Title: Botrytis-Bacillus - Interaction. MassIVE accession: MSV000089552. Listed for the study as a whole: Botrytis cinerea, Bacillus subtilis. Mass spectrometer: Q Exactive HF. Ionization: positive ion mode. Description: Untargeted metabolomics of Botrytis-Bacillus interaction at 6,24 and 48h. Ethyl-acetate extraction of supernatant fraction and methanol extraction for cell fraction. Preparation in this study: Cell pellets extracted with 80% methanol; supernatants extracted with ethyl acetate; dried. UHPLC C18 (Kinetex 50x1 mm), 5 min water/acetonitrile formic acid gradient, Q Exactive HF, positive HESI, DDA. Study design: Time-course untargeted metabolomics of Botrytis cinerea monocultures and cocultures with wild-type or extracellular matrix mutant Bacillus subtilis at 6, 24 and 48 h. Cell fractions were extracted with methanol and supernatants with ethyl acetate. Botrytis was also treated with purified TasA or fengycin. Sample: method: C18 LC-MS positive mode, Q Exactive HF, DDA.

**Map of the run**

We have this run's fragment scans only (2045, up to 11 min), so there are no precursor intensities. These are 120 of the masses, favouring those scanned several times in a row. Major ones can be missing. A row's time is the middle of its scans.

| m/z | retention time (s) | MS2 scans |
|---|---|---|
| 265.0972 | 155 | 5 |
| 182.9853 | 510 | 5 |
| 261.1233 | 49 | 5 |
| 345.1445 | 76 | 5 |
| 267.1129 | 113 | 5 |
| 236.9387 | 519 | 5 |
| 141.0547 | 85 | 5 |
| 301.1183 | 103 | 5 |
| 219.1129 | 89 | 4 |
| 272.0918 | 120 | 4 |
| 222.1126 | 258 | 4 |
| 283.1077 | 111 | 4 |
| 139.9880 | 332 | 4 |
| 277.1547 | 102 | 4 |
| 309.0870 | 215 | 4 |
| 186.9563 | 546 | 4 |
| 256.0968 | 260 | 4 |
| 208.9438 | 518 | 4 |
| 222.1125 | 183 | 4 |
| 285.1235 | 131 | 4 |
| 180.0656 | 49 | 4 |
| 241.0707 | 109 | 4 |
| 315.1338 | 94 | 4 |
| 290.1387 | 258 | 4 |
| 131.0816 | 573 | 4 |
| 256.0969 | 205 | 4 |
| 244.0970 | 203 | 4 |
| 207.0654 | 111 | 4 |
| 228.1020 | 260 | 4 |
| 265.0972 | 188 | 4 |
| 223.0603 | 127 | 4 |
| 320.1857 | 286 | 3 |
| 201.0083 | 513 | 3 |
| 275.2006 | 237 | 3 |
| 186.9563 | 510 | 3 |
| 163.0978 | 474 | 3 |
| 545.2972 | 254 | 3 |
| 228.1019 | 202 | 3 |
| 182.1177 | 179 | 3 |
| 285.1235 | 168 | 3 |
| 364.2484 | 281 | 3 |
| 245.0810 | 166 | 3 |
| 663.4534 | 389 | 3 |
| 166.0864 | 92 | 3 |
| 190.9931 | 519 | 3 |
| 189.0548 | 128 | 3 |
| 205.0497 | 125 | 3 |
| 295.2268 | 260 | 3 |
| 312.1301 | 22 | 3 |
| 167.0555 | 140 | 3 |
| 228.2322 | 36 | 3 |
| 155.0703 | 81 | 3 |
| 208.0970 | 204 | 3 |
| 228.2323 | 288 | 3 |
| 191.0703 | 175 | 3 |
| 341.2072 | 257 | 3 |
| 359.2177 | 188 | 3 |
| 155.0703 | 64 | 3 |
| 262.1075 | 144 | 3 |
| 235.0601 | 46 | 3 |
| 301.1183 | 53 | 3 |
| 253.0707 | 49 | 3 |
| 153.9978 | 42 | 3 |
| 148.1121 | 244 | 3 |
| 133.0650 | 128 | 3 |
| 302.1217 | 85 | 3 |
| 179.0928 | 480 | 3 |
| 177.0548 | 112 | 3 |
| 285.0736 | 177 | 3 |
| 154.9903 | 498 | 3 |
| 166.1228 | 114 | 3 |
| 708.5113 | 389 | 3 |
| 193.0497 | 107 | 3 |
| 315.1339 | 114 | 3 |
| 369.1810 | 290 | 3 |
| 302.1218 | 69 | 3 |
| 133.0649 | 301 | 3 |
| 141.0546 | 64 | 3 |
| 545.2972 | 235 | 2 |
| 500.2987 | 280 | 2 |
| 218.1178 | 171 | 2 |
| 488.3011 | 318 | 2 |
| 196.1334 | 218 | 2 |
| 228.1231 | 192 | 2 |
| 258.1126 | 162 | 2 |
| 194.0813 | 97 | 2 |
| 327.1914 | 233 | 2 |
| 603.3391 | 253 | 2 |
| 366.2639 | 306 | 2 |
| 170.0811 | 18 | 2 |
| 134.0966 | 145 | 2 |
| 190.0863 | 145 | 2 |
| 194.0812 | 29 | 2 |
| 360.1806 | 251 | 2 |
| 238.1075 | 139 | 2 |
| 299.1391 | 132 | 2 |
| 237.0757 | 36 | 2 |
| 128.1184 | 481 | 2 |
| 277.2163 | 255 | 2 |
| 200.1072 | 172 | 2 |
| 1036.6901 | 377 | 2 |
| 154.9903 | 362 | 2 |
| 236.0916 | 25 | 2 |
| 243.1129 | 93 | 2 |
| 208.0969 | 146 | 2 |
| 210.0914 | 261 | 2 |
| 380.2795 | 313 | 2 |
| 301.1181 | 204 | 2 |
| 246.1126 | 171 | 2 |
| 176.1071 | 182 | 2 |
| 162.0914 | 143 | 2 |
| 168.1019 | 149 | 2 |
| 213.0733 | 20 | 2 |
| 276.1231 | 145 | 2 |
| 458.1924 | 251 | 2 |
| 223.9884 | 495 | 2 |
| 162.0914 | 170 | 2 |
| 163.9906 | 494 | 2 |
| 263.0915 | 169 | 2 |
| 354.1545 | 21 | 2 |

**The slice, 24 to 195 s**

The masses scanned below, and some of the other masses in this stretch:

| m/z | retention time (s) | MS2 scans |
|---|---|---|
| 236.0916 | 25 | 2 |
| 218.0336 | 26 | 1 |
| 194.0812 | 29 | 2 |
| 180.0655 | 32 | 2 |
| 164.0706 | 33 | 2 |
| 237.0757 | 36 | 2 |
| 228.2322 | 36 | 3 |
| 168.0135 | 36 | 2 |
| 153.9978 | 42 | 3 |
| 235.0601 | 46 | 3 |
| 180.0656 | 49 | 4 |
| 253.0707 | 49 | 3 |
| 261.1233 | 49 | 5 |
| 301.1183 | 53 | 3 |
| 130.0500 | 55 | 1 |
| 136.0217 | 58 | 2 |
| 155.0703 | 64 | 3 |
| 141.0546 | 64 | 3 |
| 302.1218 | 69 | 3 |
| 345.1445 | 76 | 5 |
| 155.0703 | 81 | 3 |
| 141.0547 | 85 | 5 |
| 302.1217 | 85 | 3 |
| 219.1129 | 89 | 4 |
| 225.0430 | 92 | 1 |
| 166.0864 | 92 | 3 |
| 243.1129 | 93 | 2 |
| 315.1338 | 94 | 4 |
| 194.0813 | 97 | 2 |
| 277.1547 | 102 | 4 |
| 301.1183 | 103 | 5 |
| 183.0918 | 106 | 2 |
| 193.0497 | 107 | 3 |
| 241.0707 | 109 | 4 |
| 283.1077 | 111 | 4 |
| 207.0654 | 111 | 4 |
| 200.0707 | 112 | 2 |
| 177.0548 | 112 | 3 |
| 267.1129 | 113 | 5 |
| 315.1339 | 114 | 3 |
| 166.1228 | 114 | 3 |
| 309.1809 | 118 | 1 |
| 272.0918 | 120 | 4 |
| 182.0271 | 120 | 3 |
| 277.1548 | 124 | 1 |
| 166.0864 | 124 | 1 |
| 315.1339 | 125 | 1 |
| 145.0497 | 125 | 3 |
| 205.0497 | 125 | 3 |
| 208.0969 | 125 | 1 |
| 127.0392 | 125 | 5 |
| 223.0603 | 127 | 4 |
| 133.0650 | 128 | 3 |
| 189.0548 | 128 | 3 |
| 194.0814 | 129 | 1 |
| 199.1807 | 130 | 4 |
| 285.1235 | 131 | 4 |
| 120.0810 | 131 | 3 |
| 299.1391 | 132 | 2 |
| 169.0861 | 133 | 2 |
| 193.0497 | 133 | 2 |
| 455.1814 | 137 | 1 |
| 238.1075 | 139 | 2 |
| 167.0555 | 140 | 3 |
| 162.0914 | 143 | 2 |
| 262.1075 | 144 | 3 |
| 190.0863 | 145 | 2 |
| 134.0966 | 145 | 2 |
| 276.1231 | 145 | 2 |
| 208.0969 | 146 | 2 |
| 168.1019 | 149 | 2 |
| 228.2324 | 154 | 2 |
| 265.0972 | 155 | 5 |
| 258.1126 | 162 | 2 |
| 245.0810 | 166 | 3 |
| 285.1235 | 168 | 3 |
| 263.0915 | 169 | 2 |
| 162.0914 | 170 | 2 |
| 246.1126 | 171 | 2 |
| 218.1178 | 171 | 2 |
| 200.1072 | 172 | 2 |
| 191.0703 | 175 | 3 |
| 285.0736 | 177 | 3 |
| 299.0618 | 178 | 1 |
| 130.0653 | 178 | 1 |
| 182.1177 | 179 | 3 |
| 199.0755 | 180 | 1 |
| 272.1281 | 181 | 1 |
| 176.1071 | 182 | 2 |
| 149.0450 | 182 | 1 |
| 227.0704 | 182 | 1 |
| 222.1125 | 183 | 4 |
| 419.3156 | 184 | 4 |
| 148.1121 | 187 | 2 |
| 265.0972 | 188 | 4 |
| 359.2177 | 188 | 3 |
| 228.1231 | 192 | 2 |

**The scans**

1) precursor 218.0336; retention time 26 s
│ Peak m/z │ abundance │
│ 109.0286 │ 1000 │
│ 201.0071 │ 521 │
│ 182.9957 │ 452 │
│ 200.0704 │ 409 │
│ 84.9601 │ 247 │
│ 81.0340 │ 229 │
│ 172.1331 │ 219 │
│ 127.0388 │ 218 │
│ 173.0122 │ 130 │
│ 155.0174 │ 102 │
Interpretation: Neutral losses: NH3 to 201.0071, H2O + NH3 to 182.9957, CH3NO to 173.0122. By mass alone: 127.0388 C6H7O3+, 109.0286 C6H5O2+, 81.0340 C5H5O+. Formula: undetermined. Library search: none.

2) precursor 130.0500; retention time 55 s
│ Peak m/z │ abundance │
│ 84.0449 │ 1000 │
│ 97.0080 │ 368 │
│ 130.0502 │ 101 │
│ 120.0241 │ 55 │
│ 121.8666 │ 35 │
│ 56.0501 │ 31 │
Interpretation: Likely formula C5H7NO3 ([M+H]+, ion C5H8NO3+).
Assigned peaks:
- 130.0502 C5H8NO3+ (precursor)
- 84.0449 C4H6NO+ loss of CH2O2

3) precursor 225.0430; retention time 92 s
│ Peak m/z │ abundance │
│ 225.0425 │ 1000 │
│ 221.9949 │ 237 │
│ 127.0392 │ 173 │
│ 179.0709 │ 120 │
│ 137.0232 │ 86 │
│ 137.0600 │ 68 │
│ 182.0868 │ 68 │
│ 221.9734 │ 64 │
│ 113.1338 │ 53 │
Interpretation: By mass alone: 137.0600 C8H9O2+. Formula: undetermined. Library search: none.

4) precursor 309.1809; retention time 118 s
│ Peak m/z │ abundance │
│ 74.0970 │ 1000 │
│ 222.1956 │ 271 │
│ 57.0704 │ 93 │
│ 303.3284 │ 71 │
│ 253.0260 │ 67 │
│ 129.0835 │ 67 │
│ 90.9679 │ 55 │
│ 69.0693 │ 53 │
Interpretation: Tentative composition C16H25N2O4+.
Assigned peaks:
- 74.0970 C4H12N+
- 69.0693 C5H9+
- 57.0704 C4H9+

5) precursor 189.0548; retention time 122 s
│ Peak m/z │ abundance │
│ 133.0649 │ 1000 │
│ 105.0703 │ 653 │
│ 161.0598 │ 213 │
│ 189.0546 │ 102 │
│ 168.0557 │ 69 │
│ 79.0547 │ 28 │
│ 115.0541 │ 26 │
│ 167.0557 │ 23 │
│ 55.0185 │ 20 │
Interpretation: Ion formula C11H9O3+; adduct and structure open.
Assigned peaks:
- 189.0546 C11H9O3+ (precursor)
- 161.0598 C10H9O2+ loss of CO
- 133.0649 C9H9O+ loss of C2O2
- 105.0703 C8H9+ loss of C3O3

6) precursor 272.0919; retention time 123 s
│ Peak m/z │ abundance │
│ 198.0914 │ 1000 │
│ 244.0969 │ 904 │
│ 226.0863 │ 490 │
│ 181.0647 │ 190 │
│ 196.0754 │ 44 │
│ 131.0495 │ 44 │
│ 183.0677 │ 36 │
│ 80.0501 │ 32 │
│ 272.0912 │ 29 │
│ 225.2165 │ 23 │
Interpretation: Ion formula C15H14NO4+; adduct and structure open.
Assigned peaks:
- 272.0912 C15H14NO4+ (precursor)
- 244.0969 C14H14NO3+ loss of CO
- 226.0863 C14H12NO2+ loss of CH2O2
- 198.0914 C13H12NO+ loss of C2H2O3
- 196.0754 C13H10NO+ loss of C2H4O3
- 181.0647 C13H9O+ loss of C2H5NO3
- 131.0495 C9H7O+
Structure candidates for C15H13NO4 [M+H]+, most likely first:
- O=Cc1ccc2n1C(Cc1ccc(O)cc1)C(=O)OC2 0.10
- something else 0.90

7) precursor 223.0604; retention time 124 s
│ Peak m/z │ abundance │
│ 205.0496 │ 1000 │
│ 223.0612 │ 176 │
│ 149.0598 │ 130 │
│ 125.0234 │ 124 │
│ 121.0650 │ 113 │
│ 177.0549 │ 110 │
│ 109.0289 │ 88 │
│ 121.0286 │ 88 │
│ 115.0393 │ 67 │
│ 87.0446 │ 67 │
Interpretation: Likely formula C11H10O5 ([M+H]+, ion C11H11O5+).
Assigned peaks:
- 223.0612 C11H11O5+ (precursor)
- 205.0496 C11H9O4+ loss of H2O
- 177.0549 C10H9O3+ loss of CH2O2
- 149.0598 C9H9O2+ loss of C2H2O3
- 125.0234 C6H5O3+ loss of C5H6O2
- 121.0650 C8H9O+
- 121.0286 C7H5O2+
- 115.0393 C5H7O3+
- 109.0289 C6H5O2+
- 87.0446 C4H7O2+
Structure candidates for C11H10O5 [M+H]+, most likely first:
- O=C(c1ccc(CO)o1)c1ccc(CO)o1 (in silico) 0.04
- O=C1C=C(CO)C(=Cc2ccc(CO)o2)O1 0.03
- CC1=C(O)C(=O)C(=Cc2ccc(CO)o2)O1 0.03
- something else 0.90

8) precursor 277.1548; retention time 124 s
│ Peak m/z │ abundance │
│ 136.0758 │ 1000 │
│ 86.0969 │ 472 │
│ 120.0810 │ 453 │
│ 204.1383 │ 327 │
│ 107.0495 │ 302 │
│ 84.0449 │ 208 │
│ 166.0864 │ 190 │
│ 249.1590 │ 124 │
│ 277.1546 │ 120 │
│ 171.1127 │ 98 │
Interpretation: Ion formula C15H21N2O3+; adduct and structure open. Class: Carboxylic acids and derivatives.
Assigned peaks:
- 277.1546 C15H21N2O3+ (precursor)
- 204.1383 C13H18NO+ loss of C2H3NO2
- 171.1127 C8H15N2O2+
- 166.0864 C9H12NO2+
- 136.0758 C8H10NO+
- 120.0810 C8H10N+
- 107.0495 C7H7O+
- 86.0969 C5H12N+
- 84.0449 C4H6NO+
Structure candidates, most likely first:
- Cyclo(Tyr-Leu), CC(C)CC1NC(=O)C(Cc2ccc(O)cc2)NC1=O as [M+H]+ 0.22
- CCC(C)C1NC(=O)C(Cc2ccc(O)cc2)NC1=O as [M+H]+ 0.21
- H-Leu-Tyr-OH, CC(C)CC(N)C(=O)NC(Cc1ccc(O)cc1)C(=O)O as [M+H-H2O]+ 0.03
- something else 0.54

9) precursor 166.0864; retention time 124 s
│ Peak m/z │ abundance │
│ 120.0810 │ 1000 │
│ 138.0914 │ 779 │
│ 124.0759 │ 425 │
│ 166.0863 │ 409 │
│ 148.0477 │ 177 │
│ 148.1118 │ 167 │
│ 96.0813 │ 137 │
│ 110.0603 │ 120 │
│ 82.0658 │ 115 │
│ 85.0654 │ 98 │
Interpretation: Ion formula C9H12NO2+; adduct and structure open.
Assigned peaks:
- 166.0863 C9H12NO2+ (precursor)
- 138.0914 C8H12NO+ loss of CO
- 124.0759 C7H10NO+ loss of C2H2O
- 120.0810 C8H10N+ loss of CH2O2
- 110.0603 C6H8NO+ loss of C3H4O
- 96.0813 C6H10N+ loss of C3H2O2
- 85.0654 C5H9O+ loss of C4H3NO
- 82.0658 C5H8N+ loss of C4H4O2

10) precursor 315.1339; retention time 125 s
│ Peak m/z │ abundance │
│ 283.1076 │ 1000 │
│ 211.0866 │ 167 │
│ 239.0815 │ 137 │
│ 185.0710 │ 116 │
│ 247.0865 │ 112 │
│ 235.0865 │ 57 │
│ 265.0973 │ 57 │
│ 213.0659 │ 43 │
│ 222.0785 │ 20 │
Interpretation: Likely formula C17H18N2O4 ([M+H]+, ion C17H19N2O4+).
Assigned peaks:
- 283.1076 C16H15N2O3+ loss of CH4O
- 265.0973 C16H13N2O2+
- 247.0865 C16H11N2O+
- 239.0815 C14H11N2O2+ loss of C3H8O2
- 235.0865 C15H11N2O+
- 213.0659 C12H9N2O2+
- 211.0866 C13H11N2O+
- 185.0710 C11H9N2O+
Structure candidates for C17H18N2O4 [M+H]+, most likely first:
- COC(CC(=O)c1nccc2c1[nH]c1ccccc12)C(O)CO (in silico) 0.18
- something else 0.82

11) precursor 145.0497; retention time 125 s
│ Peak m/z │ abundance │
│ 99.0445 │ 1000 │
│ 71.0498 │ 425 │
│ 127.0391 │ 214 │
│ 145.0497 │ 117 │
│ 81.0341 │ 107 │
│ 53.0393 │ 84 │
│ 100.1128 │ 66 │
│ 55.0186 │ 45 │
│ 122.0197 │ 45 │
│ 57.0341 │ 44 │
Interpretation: Ion formula C6H9O4+; adduct and structure open. May be an in-source fragment.
Assigned peaks:
- 145.0497 C6H9O4+ (precursor)
- 127.0391 C6H7O3+ loss of H2O
- 99.0445 C5H7O2+ loss of CH2O2
- 81.0341 C5H5O+ loss of CH2O2 + H2O
- 71.0498 C4H7O+ loss of C2H2O3
- 57.0341 C3H5O+ loss of C3H4O3
- 55.0186 C3H3O+ loss of C3H6O3
- 53.0393 C4H5+ loss of C2H4O4

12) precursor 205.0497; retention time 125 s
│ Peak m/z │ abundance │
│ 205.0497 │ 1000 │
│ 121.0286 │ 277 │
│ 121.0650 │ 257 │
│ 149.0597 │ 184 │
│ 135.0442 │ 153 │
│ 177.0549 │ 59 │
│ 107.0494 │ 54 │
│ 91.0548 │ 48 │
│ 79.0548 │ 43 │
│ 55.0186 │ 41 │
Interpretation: Comes out with scan 7, and the two masses fit one molecule, C11H10O5, as [M+H]+ there and [M+H-H2O]+ here. The ion is then C11H9O4+.
Assigned peaks:
- 205.0497 C11H9O4+ (precursor)
- 177.0549 C10H9O3+ loss of CO
- 149.0597 C9H9O2+ loss of C2O2
- 135.0442 C8H7O2+ loss of C3H2O2
- 121.0650 C8H9O+ loss of C3O3
- 121.0286 C7H5O2+ loss of C4H4O2
- 107.0494 C7H7O+ loss of C4H2O3
- 91.0548 C7H7+
- 55.0186 C3H3O+

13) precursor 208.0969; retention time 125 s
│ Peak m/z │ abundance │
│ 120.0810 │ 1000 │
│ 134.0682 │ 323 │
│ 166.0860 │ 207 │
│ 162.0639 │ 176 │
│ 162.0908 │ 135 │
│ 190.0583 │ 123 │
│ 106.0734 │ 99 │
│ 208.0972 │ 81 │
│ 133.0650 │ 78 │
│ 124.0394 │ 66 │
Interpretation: Likely formula C11H13NO3 ([M+H]+, ion C11H14NO3+).
Assigned peaks:
- 208.0972 C11H14NO3+ (precursor)
- 166.0860 C9H12NO2+ loss of C2H2O
- 162.0908 C10H12NO+ loss of CH2O2
- 133.0650 C9H9O+ loss of C2H5NO2
- 124.0394 C6H6NO2+ loss of C5H8O
- 120.0810 C8H10N+ loss of C3H4O3
Structure candidates for C11H13NO3 [M+H]+, most likely first:
- N-acetylphenylalanine, CC(=O)NC(Cc1ccccc1)C(=O)O 0.36
- something else 0.64

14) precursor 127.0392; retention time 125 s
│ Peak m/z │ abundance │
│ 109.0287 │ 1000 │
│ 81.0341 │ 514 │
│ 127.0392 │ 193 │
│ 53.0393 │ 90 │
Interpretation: Ion formula C6H7O3+; adduct and structure open.
Assigned peaks:
- 127.0392 C6H7O3+ (precursor)
- 109.0287 C6H5O2+ loss of H2O
- 81.0341 C5H5O+ loss of CH2O2
- 53.0393 C4H5+ loss of C2H2O3

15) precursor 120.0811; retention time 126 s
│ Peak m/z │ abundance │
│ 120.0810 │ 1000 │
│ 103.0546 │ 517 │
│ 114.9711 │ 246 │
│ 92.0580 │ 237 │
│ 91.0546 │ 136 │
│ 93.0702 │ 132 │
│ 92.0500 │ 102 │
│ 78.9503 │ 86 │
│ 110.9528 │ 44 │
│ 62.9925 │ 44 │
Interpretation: Ion formula C8H10N+; adduct and structure open. May be an in-source fragment.
Assigned peaks:
- 120.0810 C8H10N+ (precursor)
- 103.0546 C8H7+ loss of NH3
- 93.0702 C7H9+ loss of HCN
- 92.0500 C6H6N+ loss of C2H4
- 91.0546 C7H7+ loss of CH3N

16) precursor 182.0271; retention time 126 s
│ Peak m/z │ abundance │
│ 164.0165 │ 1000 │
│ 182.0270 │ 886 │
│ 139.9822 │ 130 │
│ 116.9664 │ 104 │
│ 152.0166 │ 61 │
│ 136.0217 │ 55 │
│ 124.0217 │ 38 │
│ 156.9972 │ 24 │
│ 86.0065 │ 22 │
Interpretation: Likely formula C8H7NO2S ([M+H]+, ion C8H8NO2S+).
Assigned peaks:
- 182.0270 C8H8NO2S+ (precursor)
- 164.0165 C8H6NOS+ loss of H2O
- 152.0166 C7H6NOS+ loss of CH2O
- 136.0217 C7H6NS+ loss of CH2O2
Structure candidates for C8H7NO2S [M+H]+, most likely first:
- OCc1ccc(-c2nccs2)o1 (in silico) 0.21
- something else 0.79

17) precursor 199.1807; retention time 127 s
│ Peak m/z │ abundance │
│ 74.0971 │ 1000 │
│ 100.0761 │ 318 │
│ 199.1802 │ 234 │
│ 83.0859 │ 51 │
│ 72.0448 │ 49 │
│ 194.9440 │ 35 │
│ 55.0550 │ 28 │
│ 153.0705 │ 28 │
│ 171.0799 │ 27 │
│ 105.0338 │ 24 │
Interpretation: Likely formula C11H22N2O ([M+H]+, ion C11H23N2O+).
Assigned peaks:
- 199.1802 C11H23N2O+ (precursor)
- 100.0761 C5H10NO+ loss of C6H13N
- 83.0859 C6H11+
- 74.0971 C4H12N+
- 72.0448 C3H6NO+
Structure candidates for C11H22N2O [M+H]+, most likely first:
- 3-cyclohexyl-1,1-diethylurea, CCN(CC)C(=O)NC1CCCCC1 0.20
- something else 0.80

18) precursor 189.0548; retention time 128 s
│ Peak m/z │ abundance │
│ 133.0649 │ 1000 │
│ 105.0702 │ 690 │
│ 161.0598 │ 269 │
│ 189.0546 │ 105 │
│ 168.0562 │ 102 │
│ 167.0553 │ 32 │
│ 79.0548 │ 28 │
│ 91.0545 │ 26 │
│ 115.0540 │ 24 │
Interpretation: Ion formula C11H9O3+; adduct and structure open.
Assigned peaks:
- 189.0546 C11H9O3+ (precursor)
- 161.0598 C10H9O2+ loss of CO
- 133.0649 C9H9O+ loss of C2O2
- 105.0702 C8H9+ loss of C3O3

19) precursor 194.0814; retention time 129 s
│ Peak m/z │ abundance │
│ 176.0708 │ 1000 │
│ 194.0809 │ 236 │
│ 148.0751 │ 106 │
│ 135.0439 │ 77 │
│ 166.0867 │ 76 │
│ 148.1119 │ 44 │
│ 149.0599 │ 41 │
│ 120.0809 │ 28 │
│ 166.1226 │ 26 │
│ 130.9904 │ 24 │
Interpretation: Likely formula C10H11NO3 ([M+H]+, ion C10H12NO3+).
Assigned peaks:
- 194.0809 C10H12NO3+ (precursor)
- 176.0708 C10H10NO2+ loss of H2O
- 166.0867 C9H12NO2+ loss of CO
- 149.0599 C9H9O2+ loss of CH3NO
- 148.0751 C9H10NO+ loss of CH2O2
- 135.0439 C8H7O2+ loss of C2H5NO

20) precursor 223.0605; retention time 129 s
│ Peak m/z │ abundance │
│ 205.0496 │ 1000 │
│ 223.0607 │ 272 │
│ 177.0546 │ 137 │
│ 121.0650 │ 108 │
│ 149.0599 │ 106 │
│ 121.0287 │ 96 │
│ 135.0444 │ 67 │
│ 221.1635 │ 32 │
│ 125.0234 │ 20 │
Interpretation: Likely formula C11H10O5 ([M+H]+, ion C11H11O5+).
Assigned peaks:
- 223.0607 C11H11O5+ (precursor)
- 205.0496 C11H9O4+ loss of H2O
- 177.0546 C10H9O3+ loss of CH2O2
- 149.0599 C9H9O2+ loss of C2H2O3
- 135.0444 C8H7O2+ loss of C3H4O3
- 121.0650 C8H9O+
- 121.0287 C7H5O2+
Structure candidates for C11H10O5 [M+H]+, most likely first:
- O=C(c1ccc(CO)o1)c1ccc(CO)o1 (in silico) 0.04
- O=C1C=C(CO)C(=Cc2ccc(CO)o2)O1 0.03
- CC1=C(O)C(=O)C(=Cc2ccc(CO)o2)O1 0.03
- something else 0.90

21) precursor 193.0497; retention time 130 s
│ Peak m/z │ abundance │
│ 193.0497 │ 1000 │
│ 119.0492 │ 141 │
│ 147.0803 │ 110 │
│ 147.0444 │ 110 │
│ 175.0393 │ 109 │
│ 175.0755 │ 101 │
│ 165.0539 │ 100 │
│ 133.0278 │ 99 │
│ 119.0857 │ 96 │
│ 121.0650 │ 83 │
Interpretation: Ion formula C10H9O4+; adduct and structure open.
Assigned peaks:
- 193.0497 C10H9O4+ (precursor)
- 175.0393 C10H7O3+ loss of H2O
- 147.0444 C9H7O2+ loss of CH2O2
- 133.0278 C8H5O2+ loss of C2H4O2
- 121.0650 C8H9O+ loss of C2O3
- 119.0492 C8H7O+ loss of C2H2O3
Structure candidates for C10H10O5 [M+H-H2O]+, most likely first:
- Hydroxyferulic acid, COc1cc(C=CC(=O)O)cc(O)c1O 0.17
- something else 0.83

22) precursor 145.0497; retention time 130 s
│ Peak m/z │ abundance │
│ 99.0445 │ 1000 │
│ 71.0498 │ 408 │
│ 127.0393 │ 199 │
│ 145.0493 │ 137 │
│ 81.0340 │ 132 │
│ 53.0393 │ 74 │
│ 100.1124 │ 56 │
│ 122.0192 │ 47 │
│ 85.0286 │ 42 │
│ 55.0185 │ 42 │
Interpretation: Ion formula C6H9O4+; adduct and structure open. May be an in-source fragment.
Assigned peaks:
- 145.0493 C6H9O4+ (precursor)
- 127.0393 C6H7O3+ loss of H2O
- 99.0445 C5H7O2+ loss of CH2O2
- 85.0286 C4H5O2+ loss of C2H4O2
- 81.0340 C5H5O+ loss of CH2O2 + H2O
- 71.0498 C4H7O+ loss of C2H2O3
- 55.0185 C3H3O+ loss of C3H6O3
- 53.0393 C4H5+ loss of C2H4O4

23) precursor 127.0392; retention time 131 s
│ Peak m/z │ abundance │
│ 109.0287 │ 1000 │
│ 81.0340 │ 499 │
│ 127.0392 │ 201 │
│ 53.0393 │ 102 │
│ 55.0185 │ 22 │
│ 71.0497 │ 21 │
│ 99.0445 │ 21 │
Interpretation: Ion formula C6H7O3+; adduct and structure open.
Assigned peaks:
- 127.0392 C6H7O3+ (precursor)
- 109.0287 C6H5O2+ loss of H2O
- 81.0340 C5H5O+ loss of CH2O2
- 53.0393 C4H5+ loss of C2H2O3

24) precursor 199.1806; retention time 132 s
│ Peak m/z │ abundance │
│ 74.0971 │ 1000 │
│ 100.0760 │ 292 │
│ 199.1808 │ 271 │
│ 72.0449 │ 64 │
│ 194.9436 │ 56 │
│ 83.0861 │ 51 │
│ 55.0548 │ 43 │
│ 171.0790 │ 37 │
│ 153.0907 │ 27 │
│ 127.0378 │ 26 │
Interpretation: Likely formula C11H22N2O ([M+H]+, ion C11H23N2O+). Class: Organic carbonic acids and derivatives.
Assigned peaks:
- 199.1808 C11H23N2O+ (precursor)
- 100.0760 C5H10NO+ loss of C6H13N
- 83.0861 C6H11+
- 74.0971 C4H12N+
- 72.0449 C3H6NO+
- 55.0548 C4H7+
Structure candidates for C11H22N2O [M+H]+, most likely first:
- 3-cyclohexyl-1,1-diethylurea, CCN(CC)C(=O)NC1CCCCC1 0.20
- something else 0.80

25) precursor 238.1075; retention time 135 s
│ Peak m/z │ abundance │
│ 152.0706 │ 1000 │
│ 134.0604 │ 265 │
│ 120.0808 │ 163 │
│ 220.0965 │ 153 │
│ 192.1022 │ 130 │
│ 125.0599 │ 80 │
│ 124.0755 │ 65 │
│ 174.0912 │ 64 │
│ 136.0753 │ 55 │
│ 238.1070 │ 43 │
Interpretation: Likely formula C12H15NO4 ([M+H]+, ion C12H16NO4+).
Assigned peaks:
- 238.1070 C12H16NO4+ (precursor)
- 220.0965 C12H14NO3+ loss of H2O
- 192.1022 C11H14NO2+ loss of CH2O2
- 174.0912 C11H12NO+ loss of CH2O2 + H2O
- 152.0706 C8H10NO2+ loss of C4H6O2
- 136.0753 C8H10NO+
- 134.0604 C8H8NO+
- 125.0599 C7H9O2+
- 124.0755 C7H10NO+
- 120.0808 C8H10N+

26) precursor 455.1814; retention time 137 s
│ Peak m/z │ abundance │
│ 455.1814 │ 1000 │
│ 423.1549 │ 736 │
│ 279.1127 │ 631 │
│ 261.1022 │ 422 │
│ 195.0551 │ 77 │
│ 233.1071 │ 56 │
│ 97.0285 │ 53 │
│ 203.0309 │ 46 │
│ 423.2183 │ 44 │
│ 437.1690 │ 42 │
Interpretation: Neutral losses: CH4O to 423.1549. Tentative formulas, best first: C24H27N2O7+, score 0.89. Top candidate: [M+H]+ of C24H26N2O7. If C24H27N2O7+: peaks explained: 423.1549 C23H23N2O6+, 279.1127 C17H15N2O2+, 261.1022 C17H13N2O+, 233.1071 C16H13N2+, 203.0309 C6H7N2O6+, 195.0551 C12H7N2O+, 97.0285 C5H5O2+. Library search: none.

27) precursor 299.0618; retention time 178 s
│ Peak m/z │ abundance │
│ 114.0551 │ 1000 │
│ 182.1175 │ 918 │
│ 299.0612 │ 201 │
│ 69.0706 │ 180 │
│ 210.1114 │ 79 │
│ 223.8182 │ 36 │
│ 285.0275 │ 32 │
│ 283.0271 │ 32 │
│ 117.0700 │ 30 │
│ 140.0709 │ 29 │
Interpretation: Tentative composition C12H16N2O3PS+. A better scan would help confirm this.

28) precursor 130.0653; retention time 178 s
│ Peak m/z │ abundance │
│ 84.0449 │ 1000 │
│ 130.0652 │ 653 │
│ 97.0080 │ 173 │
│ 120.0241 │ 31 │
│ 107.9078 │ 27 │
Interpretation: Tentative composition C9H8N+. Some main peaks are unassigned, so the spectrum may be mixed.

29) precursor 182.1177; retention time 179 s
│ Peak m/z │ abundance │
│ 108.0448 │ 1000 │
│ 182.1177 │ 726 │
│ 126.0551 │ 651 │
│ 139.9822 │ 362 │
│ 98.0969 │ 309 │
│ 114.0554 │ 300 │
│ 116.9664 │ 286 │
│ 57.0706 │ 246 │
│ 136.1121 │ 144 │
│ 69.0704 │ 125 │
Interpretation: Likely formula C10H15NO2 ([M+H]+, ion C10H16NO2+).
Assigned peaks:
- 182.1177 C10H16NO2+ (precursor)
- 136.1121 C9H14N+ loss of CH2O2
- 126.0551 C6H8NO2+ loss of C4H8
- 114.0554 C5H8NO2+ loss of C5H8
- 108.0448 C6H6NO+ loss of C4H10O
- 98.0969 C6H12N+ loss of C4H4O2
- 69.0704 C5H9+
- 57.0706 C4H9+
Structure candidates for C10H15NO2 [M+H]+, most likely first:
- Phlebopine A, CC(C)Cn1c(C=O)ccc1CO 0.14
- CC(C)(C)n1c(C=O)ccc1CO (in silico) 0.03
- something else 0.83

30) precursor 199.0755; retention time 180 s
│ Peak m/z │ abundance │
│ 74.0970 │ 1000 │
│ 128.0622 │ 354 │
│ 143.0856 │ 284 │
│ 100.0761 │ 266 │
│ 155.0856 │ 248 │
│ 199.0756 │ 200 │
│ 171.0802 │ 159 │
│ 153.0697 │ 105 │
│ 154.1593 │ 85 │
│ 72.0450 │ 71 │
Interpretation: Tentative composition C13H11O2+.

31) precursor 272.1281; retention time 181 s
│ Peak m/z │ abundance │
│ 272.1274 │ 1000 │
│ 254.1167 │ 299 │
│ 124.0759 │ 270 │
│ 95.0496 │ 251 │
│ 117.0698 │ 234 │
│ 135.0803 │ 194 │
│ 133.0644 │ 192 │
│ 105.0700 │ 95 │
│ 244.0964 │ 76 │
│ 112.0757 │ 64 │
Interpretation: Ion formula C16H18NO3+; adduct and structure open.
Assigned peaks:
- 272.1274 C16H18NO3+ (precursor)
- 244.0964 C14H14NO3+ loss of C2H4
- 135.0803 C9H11O+
- 133.0644 C9H9O+
- 124.0759 C7H10NO+
- 117.0698 C9H9+
- 112.0757 C6H10NO+
- 105.0700 C8H9+
- 95.0496 C6H7O+

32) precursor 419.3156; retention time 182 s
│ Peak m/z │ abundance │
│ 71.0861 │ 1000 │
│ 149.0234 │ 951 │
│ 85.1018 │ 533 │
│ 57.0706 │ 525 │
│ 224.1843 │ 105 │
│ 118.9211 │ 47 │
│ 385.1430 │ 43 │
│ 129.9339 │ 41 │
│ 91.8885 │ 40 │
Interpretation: Likely formula C26H42O4 ([M+H]+, ion C26H43O4+).
Assigned peaks:
- 149.0234 C8H5O3+
- 85.1018 C6H13+
- 71.0861 C5H11+
- 57.0706 C4H9+

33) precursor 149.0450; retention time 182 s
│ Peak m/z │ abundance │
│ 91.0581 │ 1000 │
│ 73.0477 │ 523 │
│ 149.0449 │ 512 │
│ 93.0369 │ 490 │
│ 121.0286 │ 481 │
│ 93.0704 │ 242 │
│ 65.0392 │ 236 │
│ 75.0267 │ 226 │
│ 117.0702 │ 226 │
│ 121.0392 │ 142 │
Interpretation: Formula: undetermined. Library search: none.

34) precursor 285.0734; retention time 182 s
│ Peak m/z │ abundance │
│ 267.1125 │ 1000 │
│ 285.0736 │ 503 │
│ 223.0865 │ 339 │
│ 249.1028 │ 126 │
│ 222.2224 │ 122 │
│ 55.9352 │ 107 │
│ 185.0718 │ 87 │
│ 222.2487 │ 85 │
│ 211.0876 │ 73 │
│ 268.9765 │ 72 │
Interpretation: Ion formula C14H14NaO5+; adduct and structure open. This ion alone may not settle the call. Some main peaks are unassigned, so the spectrum may be mixed.

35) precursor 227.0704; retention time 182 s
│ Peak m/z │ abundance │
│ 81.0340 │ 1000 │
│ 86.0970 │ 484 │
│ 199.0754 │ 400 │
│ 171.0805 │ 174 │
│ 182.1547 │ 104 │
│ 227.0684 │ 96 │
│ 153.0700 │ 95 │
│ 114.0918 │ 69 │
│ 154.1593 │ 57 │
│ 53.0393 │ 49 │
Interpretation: Neutral losses: CO to 199.0754. By mass alone: 171.0805 C12H11O+, 86.0970 C5H12N+, 81.0340 C5H5O+. Possible markers: 86.0970 (leucine or isoleucine immonium). Formula: undetermined. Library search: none.

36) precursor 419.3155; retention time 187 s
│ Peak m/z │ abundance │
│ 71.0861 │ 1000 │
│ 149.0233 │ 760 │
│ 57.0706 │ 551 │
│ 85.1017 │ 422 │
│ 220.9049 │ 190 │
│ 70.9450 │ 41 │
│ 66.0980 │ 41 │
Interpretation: Likely formula C26H42O4 ([M+H]+, ion C26H43O4+).
Assigned peaks:
- 149.0233 C8H5O3+
- 85.1017 C6H13+
- 71.0861 C5H11+
- 57.0706 C4H9+

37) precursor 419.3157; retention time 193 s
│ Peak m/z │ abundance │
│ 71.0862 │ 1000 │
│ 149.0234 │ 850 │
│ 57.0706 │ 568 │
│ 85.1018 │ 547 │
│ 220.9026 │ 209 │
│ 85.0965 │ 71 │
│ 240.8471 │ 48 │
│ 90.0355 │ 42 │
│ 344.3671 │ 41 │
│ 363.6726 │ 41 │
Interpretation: Likely formula C26H42O4 ([M+H]+, ion C26H43O4+).
Assigned peaks:
- 149.0234 C8H5O3+
- 85.1018 C6H13+
- 71.0862 C5H11+
- 57.0706 C4H9+

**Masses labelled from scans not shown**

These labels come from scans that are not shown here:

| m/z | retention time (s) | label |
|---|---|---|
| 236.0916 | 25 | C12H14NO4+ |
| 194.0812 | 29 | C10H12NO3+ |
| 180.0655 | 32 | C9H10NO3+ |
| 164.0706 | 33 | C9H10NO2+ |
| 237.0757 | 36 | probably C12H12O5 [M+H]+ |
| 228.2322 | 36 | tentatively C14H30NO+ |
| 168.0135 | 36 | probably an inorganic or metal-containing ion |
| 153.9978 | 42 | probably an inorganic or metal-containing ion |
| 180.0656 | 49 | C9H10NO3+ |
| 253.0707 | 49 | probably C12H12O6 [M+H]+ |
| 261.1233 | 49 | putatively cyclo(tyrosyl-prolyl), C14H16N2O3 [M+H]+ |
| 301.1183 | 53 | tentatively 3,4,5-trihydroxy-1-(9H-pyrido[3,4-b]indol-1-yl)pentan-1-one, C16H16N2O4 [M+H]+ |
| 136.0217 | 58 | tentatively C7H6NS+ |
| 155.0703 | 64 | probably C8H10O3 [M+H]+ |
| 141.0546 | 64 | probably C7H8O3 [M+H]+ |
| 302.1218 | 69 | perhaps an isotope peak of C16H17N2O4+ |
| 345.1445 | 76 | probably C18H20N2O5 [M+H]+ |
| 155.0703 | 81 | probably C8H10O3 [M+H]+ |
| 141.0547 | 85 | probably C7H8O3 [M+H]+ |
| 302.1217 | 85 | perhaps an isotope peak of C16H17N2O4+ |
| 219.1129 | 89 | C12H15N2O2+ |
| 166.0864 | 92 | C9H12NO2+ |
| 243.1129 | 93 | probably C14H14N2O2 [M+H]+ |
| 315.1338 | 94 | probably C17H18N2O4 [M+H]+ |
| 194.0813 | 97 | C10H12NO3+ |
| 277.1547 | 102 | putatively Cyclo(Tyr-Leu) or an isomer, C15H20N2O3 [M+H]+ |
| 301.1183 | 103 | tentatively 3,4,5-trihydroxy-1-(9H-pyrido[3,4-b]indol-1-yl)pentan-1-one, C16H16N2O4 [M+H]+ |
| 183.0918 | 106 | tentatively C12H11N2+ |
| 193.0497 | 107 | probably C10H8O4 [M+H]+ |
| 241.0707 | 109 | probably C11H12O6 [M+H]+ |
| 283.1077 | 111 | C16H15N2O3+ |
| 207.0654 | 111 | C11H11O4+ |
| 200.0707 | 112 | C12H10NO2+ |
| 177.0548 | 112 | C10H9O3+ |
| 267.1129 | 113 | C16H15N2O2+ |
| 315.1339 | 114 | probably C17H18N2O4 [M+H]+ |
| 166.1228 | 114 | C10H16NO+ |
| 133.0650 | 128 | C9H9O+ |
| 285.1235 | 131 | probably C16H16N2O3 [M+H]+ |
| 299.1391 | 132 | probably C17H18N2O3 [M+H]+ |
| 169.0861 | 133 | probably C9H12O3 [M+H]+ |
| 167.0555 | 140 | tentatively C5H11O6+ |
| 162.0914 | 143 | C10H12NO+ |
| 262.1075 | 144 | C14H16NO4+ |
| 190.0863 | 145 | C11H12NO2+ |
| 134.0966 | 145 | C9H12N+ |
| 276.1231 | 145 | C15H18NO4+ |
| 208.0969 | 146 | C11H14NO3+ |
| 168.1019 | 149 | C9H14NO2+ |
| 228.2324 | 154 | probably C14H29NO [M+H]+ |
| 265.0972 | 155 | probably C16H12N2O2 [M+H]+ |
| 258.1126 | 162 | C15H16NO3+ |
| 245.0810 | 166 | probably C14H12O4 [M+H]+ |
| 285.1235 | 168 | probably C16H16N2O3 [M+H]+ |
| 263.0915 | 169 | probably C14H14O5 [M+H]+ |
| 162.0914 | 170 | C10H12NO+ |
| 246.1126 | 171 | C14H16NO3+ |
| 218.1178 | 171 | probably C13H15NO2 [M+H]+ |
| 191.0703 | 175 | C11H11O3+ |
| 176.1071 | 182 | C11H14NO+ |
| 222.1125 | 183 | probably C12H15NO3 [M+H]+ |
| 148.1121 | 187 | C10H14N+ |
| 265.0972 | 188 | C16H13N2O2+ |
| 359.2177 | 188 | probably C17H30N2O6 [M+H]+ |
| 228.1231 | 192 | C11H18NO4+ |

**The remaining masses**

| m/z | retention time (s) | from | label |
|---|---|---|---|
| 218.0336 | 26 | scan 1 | unassigned |
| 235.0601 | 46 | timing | probably [M+H-H2O]+ of the molecule that gives 253.0707 (C12H12O6) |
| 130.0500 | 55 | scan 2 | probably C5H7NO3 [M+H]+ |
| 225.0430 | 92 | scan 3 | unassigned |
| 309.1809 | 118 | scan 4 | tentatively C16H25N2O4+ |
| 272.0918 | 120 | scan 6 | C15H14NO4+ |
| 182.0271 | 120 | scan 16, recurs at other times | probably C8H7NO2S [M+H]+ (perhaps background, or a peak's tail) |
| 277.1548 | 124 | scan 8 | C15H21N2O3+ |
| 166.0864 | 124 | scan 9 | C9H12NO2+ |
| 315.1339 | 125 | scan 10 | probably C17H18N2O4 [M+H]+ |
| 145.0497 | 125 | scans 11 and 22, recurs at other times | C6H9O4+ (perhaps background, or a peak's tail) |
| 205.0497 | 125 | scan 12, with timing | probably [M+H-H2O]+ of the molecule that gives 223.0603 (C11H10O5) |
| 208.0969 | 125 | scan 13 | probably C11H13NO3 [M+H]+ |
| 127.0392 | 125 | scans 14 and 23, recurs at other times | C6H7O3+ (perhaps background, or a peak's tail) |
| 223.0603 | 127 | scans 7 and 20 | probably C11H10O5 [M+H]+ |
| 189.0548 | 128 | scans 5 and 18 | C11H9O3+ |
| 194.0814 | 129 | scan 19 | probably C10H11NO3 [M+H]+ |
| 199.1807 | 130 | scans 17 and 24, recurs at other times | probably C11H22N2O [M+H]+ (perhaps background, or a peak's tail) |
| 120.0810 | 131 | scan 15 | C8H10N+ |
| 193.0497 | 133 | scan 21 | C10H9O4+ |
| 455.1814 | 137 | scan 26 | unassigned |
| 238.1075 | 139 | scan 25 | probably C12H15NO4 [M+H]+ |
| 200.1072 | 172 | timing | probably [M+H-H2O]+ of the molecule that gives 218.1178 (C13H15NO2) |
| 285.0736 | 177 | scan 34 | probably C14H14NaO5+ (the spectrum may be mixed) |
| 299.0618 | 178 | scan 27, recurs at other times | tentatively C12H16N2O3PS+ (perhaps background, or a peak's tail) |
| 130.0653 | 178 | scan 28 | tentatively C9H8N+ (the spectrum may be mixed) |
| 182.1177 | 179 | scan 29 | probably C10H15NO2 [M+H]+ |
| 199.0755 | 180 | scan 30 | tentatively C13H11O2+ |
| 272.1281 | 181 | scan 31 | C16H18NO3+ |
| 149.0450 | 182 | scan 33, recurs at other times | unassigned (perhaps background, or a peak's tail) |
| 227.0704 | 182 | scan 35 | unassigned |
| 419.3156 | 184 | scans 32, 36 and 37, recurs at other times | probably C26H42O4 [M+H]+ (perhaps background, or a peak's tail) |

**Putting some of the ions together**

- At 49 s, 2 masses probably come from one molecule, C12H12O6: 253.0707 [M+H]+ and 235.0601 [M+H-H2O]+.
- At 127 s, 2 masses probably come from one molecule, C11H10O5: 223.0603 [M+H]+ and 205.0497 [M+H-H2O]+.
- At 171 s, 2 masses probably come from one molecule, C13H15NO2: 218.1178 [M+H]+ and 200.1072 [M+H-H2O]+.